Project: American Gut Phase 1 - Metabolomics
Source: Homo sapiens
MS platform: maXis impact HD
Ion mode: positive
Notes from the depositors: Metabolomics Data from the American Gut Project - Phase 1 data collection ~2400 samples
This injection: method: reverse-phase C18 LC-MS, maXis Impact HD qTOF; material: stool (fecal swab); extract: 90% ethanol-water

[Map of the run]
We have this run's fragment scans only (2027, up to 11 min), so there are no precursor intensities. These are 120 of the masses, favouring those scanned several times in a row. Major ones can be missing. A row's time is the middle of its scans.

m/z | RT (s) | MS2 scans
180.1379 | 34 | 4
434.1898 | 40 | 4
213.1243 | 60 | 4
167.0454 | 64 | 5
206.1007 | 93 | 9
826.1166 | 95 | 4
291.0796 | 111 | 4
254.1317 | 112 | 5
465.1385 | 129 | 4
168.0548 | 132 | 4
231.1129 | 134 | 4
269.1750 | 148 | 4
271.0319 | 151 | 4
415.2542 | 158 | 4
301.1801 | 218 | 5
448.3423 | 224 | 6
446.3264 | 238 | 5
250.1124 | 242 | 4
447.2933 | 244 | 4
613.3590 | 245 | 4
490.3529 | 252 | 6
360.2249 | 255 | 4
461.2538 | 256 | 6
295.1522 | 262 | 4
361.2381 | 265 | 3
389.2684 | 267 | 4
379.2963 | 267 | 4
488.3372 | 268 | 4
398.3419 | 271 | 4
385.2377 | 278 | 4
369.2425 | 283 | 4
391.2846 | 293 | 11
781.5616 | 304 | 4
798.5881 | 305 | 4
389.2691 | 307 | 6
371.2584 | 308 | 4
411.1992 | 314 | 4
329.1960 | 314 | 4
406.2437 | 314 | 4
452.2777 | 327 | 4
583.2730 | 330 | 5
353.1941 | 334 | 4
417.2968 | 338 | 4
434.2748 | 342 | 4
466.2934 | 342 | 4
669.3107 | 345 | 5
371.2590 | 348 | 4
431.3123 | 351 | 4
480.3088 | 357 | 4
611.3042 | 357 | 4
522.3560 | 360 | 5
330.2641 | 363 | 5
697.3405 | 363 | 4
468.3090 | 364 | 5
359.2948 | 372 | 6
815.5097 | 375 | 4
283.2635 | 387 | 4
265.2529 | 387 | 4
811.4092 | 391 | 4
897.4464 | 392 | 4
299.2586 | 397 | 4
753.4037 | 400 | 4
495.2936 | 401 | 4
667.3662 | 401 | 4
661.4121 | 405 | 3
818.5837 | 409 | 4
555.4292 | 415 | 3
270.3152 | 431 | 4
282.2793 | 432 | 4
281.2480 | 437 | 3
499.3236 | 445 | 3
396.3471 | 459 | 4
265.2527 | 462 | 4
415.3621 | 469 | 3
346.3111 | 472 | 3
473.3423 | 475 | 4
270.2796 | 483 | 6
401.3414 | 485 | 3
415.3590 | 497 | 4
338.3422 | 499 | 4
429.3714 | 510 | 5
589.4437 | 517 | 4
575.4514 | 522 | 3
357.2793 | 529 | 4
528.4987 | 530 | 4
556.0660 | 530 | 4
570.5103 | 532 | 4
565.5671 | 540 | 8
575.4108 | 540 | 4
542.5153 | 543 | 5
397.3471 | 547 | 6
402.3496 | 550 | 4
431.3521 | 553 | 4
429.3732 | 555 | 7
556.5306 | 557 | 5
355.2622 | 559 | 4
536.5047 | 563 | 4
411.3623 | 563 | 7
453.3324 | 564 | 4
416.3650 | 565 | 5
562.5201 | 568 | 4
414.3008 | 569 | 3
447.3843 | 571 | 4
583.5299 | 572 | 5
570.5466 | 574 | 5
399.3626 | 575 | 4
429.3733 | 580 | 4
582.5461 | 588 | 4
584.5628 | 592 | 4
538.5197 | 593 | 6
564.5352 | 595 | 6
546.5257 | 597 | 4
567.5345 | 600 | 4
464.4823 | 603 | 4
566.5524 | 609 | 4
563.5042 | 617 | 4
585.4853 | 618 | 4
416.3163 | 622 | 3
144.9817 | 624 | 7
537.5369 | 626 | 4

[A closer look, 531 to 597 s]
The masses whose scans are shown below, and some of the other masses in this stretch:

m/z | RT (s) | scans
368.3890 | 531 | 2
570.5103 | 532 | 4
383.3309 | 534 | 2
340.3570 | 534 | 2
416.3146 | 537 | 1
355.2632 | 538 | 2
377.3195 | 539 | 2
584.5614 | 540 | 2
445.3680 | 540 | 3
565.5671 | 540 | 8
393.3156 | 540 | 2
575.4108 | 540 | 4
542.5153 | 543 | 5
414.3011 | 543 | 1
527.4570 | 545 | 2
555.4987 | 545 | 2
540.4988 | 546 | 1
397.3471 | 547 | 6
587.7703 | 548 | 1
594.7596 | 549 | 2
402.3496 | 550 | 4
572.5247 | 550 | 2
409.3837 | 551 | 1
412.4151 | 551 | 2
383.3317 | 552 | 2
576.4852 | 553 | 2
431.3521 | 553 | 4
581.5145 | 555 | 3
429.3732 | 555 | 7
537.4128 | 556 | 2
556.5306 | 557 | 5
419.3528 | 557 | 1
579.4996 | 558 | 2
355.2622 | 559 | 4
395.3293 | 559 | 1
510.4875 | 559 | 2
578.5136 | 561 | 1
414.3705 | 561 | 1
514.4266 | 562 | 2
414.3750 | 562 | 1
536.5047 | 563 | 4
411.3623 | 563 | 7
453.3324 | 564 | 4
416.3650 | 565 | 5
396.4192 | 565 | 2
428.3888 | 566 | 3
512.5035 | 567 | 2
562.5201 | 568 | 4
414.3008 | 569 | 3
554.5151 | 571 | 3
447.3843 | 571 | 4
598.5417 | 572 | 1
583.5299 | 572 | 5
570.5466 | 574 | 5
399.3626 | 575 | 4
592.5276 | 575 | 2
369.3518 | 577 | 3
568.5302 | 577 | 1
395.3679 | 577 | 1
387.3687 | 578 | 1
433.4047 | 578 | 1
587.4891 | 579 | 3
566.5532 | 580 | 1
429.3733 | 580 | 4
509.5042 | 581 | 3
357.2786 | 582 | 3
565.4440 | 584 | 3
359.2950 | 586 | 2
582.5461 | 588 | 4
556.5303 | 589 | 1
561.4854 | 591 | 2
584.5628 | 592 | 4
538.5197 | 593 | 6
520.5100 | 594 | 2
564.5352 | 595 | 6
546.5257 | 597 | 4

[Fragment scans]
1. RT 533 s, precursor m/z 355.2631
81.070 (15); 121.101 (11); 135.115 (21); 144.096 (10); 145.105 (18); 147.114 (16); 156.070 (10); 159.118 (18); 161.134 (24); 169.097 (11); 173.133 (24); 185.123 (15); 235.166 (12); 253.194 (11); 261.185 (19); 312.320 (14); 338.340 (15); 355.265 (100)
Low-mass fragments fit 121.101 C9H13+, 81.070 C6H9+. No formula scored well. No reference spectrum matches.

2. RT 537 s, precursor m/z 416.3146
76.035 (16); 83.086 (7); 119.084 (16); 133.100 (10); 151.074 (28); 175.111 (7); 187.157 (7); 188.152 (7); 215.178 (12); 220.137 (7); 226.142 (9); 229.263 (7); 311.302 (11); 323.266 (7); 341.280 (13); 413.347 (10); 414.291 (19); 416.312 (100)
Low-mass fragments fit 83.086 C6H11+. No formula scored well. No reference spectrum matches.

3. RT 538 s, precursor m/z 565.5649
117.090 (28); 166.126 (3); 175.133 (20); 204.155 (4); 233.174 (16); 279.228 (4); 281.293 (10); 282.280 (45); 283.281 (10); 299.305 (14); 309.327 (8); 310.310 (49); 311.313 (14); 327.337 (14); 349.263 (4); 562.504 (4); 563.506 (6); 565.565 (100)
Likely N-[2-(hexadecanoylamino)ethyl]octadecanamide, CCCCCCCCCCCCCCCCCC(=O)NCCNC(=O)CCCCCCCCCCCCCCC or a close isomer (C36H72N2O2, [M+H]+).

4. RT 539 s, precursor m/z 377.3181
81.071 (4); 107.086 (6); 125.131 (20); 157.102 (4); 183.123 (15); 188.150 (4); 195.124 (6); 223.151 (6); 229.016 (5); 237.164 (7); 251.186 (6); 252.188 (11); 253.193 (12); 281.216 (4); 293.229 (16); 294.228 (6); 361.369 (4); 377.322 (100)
Low-mass fragments fit 107.086 C8H11+. No formula scored well. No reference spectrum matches.

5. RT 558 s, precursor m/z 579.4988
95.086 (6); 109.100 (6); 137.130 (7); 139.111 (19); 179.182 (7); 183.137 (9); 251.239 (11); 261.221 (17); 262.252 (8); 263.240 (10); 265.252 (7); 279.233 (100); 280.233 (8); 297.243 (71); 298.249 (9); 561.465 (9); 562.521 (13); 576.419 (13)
Best ion formula, uncertain: C36H67O5+.

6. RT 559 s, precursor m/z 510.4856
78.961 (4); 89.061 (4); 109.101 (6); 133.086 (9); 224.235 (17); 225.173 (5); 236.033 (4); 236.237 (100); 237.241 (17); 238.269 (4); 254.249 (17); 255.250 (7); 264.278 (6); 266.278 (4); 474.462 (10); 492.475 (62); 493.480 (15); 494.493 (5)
Losses from the precursor: H2O to 492.475. Low-mass fragments fit 133.086 C6H13O3+, 109.101 C8H13+. No formula scored well. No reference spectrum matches.

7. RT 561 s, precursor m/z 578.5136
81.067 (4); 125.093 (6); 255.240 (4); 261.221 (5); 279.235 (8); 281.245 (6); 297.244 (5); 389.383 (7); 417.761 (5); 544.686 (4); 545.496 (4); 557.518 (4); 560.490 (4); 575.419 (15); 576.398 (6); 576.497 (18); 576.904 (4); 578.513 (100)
Best ion formula, uncertain: C36H68NO4+. A better scan would help confirm this.

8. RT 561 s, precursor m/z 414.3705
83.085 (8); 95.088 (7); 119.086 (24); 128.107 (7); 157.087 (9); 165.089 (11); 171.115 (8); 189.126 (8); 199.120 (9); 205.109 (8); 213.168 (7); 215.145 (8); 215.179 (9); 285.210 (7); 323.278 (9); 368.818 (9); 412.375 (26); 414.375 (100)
Low-mass fragments fit 128.107 C7H14NO+, 119.086 C9H11+. No formula scored well. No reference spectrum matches.

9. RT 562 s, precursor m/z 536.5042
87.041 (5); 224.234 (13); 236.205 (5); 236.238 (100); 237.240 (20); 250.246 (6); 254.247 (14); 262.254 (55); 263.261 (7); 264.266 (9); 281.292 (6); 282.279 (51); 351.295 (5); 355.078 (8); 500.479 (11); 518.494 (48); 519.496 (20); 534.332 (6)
Likely formula C34H65NO3 ([M+H]+, ion C34H66NO3+). A better scan would help confirm this. Estimated probability 0.78.
Peaks:
  m/z 518.494 C34H64NO2+ loss of H2O
  m/z 282.279 C18H36NO+
  m/z 254.247 C16H32NO+
  m/z 236.238 C16H30N+

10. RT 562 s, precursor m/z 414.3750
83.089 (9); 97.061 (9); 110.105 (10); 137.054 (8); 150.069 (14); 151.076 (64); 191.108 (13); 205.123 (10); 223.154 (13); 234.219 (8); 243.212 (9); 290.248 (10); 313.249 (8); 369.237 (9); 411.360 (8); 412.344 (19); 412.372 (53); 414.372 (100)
No formula scored well. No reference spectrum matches.

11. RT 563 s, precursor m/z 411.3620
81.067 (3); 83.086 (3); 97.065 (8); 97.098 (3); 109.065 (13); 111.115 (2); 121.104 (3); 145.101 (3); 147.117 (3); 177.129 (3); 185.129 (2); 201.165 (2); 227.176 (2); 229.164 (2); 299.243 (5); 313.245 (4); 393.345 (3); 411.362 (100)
Best ion formula, uncertain: C29H47O+.

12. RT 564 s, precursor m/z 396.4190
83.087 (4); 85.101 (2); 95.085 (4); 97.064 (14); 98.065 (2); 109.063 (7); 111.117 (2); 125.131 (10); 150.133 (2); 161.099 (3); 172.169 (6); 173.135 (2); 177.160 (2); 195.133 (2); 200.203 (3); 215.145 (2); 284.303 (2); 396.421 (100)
Best ion formula, uncertain: C26H54NO+. A better scan would help confirm this.

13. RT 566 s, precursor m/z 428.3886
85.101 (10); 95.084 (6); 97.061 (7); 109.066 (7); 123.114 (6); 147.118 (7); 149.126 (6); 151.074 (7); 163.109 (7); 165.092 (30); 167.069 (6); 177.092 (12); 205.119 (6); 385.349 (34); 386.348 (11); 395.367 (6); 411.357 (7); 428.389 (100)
Best ion formula, uncertain: C29H50NO+. This ion alone may not settle the call.

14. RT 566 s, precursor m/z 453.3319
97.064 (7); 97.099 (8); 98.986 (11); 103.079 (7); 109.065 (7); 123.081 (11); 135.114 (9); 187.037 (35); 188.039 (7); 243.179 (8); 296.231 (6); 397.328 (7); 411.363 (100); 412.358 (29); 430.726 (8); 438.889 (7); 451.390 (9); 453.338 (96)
Low-mass fragments fit 109.065 C7H9O+. No formula scored well. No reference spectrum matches.

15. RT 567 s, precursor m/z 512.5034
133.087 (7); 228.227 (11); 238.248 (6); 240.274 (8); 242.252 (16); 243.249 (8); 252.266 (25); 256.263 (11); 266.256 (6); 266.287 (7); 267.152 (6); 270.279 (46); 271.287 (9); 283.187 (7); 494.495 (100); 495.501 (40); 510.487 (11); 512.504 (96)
The ion is C32H66NO3+. A better scan would help confirm this.

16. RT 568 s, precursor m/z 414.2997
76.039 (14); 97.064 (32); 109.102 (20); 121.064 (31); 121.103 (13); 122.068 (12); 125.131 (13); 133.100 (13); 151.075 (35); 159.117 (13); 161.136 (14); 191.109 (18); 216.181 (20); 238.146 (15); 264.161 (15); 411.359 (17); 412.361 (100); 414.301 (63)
The ion is C26H40NO3+. A better scan would help confirm this.

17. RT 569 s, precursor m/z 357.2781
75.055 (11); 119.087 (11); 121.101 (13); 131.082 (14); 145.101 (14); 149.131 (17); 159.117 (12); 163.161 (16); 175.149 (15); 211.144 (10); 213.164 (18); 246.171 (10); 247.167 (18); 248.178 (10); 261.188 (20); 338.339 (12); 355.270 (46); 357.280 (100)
Best ion formula, uncertain: C24H37O2+. A better scan would help confirm this.

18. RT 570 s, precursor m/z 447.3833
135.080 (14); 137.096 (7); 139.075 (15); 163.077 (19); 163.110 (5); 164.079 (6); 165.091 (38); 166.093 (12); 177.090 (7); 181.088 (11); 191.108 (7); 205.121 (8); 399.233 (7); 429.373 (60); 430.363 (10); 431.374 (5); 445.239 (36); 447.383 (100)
The ion is C29H51O3+. A better scan would help confirm this. Estimated probability 0.95.
Candidates for C29H50O3 [M+H]+, with the chance of each:
  Tocopherylquinone, CC1=C(C)C(=O)C(CCC(C)(O)CCCC(C)CCCC(C)CCCC(C)C)=C(C)C1=O, p=0.30
  Cc1c(O)c(C)c2c(c1CO)OC(C)(CCCC(C)CCCC(C)CCCC(C)C)CC2, p=0.10
  13-hydroxy-alpha-tocopherol, Cc1c(C)c2c(c(C)c1O)CCC(C)(CCCC(C)CCCC(C)CCCC(C)CO)O2, p=0.05
  Cc1c(C)c2c(c(C)c1O)CCC(C)(CCCC(C)CC(O)CC(C)CCCC(C)C)O2, p=0.04
  Cc1c(C)c2c(c(C)c1O)CCC(C)(CCCC(C)CCCC(C)CCCC(C)(C)O)O2, p=0.03
  other, p=0.48
Peaks:
  m/z 447.383 C29H51O3+ precursor
  m/z 429.373 C29H49O2+ loss of H2O
  m/z 177.090 C11H13O2+
  m/z 165.091 C10H13O2+
  m/z 139.075 C8H11O2+
  m/z 137.096 C9H13O+
  m/z 135.080 C9H11O+

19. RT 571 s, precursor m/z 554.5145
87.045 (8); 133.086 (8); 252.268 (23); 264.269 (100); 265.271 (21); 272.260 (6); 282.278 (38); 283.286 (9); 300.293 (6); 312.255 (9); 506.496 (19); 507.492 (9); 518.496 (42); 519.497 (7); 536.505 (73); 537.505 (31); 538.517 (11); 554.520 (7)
Tentatively the lipid Cer 34:1;O3 (C34H67NO4, [M+H]+). A better scan would help confirm this. Estimated probability 0.69.
Peaks:
  m/z 554.520 C34H68NO4+ precursor
  m/z 536.505 C34H66NO3+ loss of H2O
  m/z 282.278 C18H36NO+
  m/z 264.269 C18H34N+
  m/z 252.268 C17H34N+

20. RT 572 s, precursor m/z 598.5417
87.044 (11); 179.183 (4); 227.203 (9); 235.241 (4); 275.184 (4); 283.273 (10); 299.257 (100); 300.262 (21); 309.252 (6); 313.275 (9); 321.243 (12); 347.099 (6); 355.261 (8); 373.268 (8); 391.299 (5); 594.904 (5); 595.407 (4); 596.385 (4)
Likely formula C36H68O5 ([M+NH4]+, ion C36H72NO5+). Estimated probability 0.86. Class: Glycerolipids.
Peaks:
  m/z 321.243 C20H33O3+
  m/z 299.257 C18H35O3+
  m/z 275.184 C14H27O5+
  m/z 87.044 C4H7O2+

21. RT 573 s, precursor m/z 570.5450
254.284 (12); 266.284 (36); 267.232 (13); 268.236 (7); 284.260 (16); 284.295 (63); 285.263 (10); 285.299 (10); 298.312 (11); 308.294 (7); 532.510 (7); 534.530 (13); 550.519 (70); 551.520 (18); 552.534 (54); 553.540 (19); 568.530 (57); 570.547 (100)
The ion is C35H72NO4+.

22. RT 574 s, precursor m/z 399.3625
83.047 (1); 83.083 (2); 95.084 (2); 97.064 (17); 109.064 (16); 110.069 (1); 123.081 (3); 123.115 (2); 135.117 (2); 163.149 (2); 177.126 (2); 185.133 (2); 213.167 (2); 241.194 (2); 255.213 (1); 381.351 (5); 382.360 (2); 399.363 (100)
Likely formula C28H46O ([M+H]+, ion C28H47O+). A better scan would help confirm this. Estimated probability 0.77.
Candidates for C28H46O [M+H]+, with the chance of each:
  CCC(C)CCCC(C)C1CCC2C3CCC4=CC(=O)CCC4(C)C3CCC12C, p=0.18
  campest-4-en-3-one, CC(C)C(C)CCC(C)C1CCC2C3CCC4=CC(=O)CCC4(C)C3CCC12C, p=0.13
  CCC(CCCC(C)C)C1CCC2C3CCC4=CC(=O)CCC4(C)C3CCC12C, p=0.05
  CC(C)CCCC(C)C1CCC2C3C(C)CC4=CC(=O)CCC4(C)C3CCC12C, p=0.05
  CCC(CCCC1CCC2C3CCC4=CC(=O)CCC4(C)C3CCC12C)C(C)C, p=0.04
  other, p=0.55
Peaks:
  m/z 399.363 C28H47O+ precursor
  m/z 382.360 C28H46+•
  m/z 381.351 C28H45+ loss of H2O
  m/z 185.133 C14H17+
  m/z 177.126 C12H17O+
  m/z 135.117 C10H15+
  m/z 123.081 C8H11O+
  m/z 97.064 C6H9O+

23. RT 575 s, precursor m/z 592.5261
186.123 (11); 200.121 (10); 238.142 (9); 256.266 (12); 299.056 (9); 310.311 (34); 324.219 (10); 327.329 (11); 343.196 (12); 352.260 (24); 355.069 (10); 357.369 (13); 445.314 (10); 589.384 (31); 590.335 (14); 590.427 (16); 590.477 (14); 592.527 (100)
Best ion formula, uncertain: C35H71NNaO4+. This ion alone may not settle the call.

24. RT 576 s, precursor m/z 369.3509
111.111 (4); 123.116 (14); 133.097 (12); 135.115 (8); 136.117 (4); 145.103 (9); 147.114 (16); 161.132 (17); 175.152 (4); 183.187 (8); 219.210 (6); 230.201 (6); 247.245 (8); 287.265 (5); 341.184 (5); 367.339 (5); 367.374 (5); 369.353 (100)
The ion is C27H45+. A better scan would help confirm this.

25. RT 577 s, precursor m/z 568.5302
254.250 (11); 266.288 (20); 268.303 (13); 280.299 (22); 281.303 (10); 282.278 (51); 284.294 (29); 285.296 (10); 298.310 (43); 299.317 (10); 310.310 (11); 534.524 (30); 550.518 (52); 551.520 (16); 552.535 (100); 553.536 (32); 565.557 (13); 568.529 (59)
The ion is C35H70NO4+. A better scan would help confirm this.

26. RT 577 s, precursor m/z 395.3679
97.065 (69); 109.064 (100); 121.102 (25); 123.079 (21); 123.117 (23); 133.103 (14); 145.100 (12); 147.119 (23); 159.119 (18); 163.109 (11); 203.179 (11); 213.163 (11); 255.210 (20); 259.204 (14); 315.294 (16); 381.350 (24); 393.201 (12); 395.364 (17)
Best ion formula, uncertain: C29H47+. A better scan would help confirm this. Some main peaks are unassigned, so the spectrum may be mixed.

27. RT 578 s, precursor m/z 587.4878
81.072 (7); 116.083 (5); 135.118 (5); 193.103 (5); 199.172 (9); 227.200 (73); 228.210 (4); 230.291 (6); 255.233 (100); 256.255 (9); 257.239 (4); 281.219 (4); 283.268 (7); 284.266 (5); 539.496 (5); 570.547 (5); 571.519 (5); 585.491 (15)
Best ion formula, uncertain: C34H67O7+.

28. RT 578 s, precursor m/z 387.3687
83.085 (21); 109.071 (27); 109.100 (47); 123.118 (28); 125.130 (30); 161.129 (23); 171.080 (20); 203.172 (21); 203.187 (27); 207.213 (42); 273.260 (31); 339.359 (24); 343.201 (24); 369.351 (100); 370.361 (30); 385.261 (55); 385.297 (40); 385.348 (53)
Low-mass fragments fit 83.085 C6H11+. No formula scored well. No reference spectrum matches.

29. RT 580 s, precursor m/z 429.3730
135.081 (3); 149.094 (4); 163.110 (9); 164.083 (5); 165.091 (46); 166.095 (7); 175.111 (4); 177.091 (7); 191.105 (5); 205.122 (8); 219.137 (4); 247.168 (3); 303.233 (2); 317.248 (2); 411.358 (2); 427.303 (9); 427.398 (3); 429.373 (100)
Likely formula C29H48O2 ([M+H]+, ion C29H49O2+). Estimated probability 0.71.
Peaks:
  m/z 429.373 C29H49O2+ precursor
  m/z 317.248 C21H33O2+
  m/z 247.168 C16H23O2+
  m/z 219.137 C14H19O2+
  m/z 205.122 C13H17O2+
  m/z 177.091 C11H13O2+
  m/z 175.111 C12H15O+
  m/z 165.091 C10H13O2+
  m/z 164.083 C10H12O2+•
  m/z 135.081 C9H11O+

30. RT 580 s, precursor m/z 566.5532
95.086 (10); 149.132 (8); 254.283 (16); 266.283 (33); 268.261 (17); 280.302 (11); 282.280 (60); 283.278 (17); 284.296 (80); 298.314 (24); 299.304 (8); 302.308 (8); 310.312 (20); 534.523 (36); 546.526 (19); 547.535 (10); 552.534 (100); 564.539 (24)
Low-mass fragments fit 149.132 C11H17+. Formula candidates: C36H72NO3+ 0.46. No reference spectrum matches.

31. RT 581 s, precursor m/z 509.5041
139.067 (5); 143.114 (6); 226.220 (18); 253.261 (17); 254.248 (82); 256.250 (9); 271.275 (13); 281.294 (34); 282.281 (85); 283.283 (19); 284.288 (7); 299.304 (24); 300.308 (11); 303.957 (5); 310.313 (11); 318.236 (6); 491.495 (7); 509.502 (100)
Best ion formula, uncertain: C32H65N2O2+. A better scan would help confirm this.

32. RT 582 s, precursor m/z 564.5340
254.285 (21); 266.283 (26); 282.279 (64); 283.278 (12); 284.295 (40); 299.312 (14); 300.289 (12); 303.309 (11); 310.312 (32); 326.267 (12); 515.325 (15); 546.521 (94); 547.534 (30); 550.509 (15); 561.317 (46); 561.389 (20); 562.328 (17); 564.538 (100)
Losses from the precursor: H2O to 546.521. No formula scored well. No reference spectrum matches.

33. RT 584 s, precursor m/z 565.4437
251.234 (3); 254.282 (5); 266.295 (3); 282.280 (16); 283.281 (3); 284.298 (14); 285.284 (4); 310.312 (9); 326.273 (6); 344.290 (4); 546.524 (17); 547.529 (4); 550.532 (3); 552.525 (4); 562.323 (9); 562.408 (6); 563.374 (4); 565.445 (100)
Best ion formula, uncertain: C32H62NaO6+. This ion alone may not settle the call.

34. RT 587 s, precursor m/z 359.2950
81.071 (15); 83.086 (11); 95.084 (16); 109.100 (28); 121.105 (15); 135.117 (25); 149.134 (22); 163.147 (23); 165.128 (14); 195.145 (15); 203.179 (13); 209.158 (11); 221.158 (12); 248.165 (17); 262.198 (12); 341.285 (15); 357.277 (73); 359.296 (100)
The ion is C24H39O2+.

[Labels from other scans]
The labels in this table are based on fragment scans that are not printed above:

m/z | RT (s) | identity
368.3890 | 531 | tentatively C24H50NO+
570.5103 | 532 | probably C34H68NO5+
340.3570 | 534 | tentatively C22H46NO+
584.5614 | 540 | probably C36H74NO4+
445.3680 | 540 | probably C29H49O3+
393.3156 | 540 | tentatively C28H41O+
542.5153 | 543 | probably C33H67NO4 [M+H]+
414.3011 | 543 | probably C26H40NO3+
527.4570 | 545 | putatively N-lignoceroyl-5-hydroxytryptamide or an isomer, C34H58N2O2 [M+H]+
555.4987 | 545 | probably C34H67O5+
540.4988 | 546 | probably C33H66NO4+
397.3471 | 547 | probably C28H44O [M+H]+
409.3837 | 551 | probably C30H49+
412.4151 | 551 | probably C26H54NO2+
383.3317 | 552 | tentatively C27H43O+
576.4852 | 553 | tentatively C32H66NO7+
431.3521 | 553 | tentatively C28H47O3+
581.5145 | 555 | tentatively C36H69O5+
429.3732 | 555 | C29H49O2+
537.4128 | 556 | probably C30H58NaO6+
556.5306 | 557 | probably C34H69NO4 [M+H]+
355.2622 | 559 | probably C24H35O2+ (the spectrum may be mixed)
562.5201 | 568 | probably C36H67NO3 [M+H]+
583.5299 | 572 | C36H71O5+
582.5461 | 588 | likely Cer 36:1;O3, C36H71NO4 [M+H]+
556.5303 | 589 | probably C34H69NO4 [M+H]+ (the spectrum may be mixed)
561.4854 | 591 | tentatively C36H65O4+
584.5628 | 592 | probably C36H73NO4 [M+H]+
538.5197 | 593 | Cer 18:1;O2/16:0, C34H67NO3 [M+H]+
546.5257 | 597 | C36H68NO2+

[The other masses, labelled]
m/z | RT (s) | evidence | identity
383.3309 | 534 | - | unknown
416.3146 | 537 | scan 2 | unknown
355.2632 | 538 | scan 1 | unknown
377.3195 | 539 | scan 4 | unknown
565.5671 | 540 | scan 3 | likely N-[2-(hexadecanoylamino)ethyl]octadecanamide or an isomer, C36H72N2O2 [M+H]+, usually a lab contaminant
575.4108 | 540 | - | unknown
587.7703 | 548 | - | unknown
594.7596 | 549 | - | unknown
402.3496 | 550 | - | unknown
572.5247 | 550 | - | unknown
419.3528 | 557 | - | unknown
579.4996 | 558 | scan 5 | tentatively C36H67O5+
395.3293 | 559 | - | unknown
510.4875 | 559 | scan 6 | unknown
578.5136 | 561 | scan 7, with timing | tentatively C36H68NO4+, though it may just be [M+Na]+ of the molecule that gives 556.5306 (C34H69NO4)
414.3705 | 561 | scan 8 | unknown
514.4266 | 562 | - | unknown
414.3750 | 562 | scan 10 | unknown
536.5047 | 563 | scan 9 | probably C34H65NO3 [M+H]+
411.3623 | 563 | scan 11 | tentatively C29H47O+
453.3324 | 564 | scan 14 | unknown
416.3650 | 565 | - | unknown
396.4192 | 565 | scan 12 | tentatively C26H54NO+
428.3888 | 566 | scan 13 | tentatively C29H50NO+
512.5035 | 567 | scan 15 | probably C32H66NO3+
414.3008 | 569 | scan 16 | probably C26H40NO3+
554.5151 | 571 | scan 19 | tentatively Cer 34:1;O3, C34H67NO4 [M+H]+
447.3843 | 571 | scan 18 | probably C29H51O3+
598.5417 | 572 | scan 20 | probably C36H68O5 [M+NH4]+
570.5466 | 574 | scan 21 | probably C35H72NO4+
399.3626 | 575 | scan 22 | probably C28H46O [M+H]+
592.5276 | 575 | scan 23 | tentatively C35H71NNaO4+
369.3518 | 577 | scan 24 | probably C27H45+
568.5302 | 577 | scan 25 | probably C35H70NO4+
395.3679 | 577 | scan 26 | tentatively C29H47+ (the spectrum may be mixed)
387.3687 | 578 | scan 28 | unknown
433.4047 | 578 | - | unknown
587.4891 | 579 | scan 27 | tentatively C34H67O7+
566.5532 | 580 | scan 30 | unknown
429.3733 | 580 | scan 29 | probably C29H48O2 [M+H]+
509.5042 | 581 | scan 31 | tentatively C32H65N2O2+
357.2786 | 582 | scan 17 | tentatively C24H37O2+
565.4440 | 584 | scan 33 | tentatively C32H62NaO6+
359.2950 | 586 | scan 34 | probably C24H39O2+
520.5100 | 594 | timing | probably [M+H-H2O]+ of the molecule that gives 538.5197 (Cer 18:1;O2/16:0)
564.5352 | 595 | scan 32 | unknown

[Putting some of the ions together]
- At 593 s, 2 masses probably come from one molecule, Cer 18:1;O2/16:0 (C34H67NO3): 538.5197 [M+H]+ and 520.5100 [M+H-H2O]+.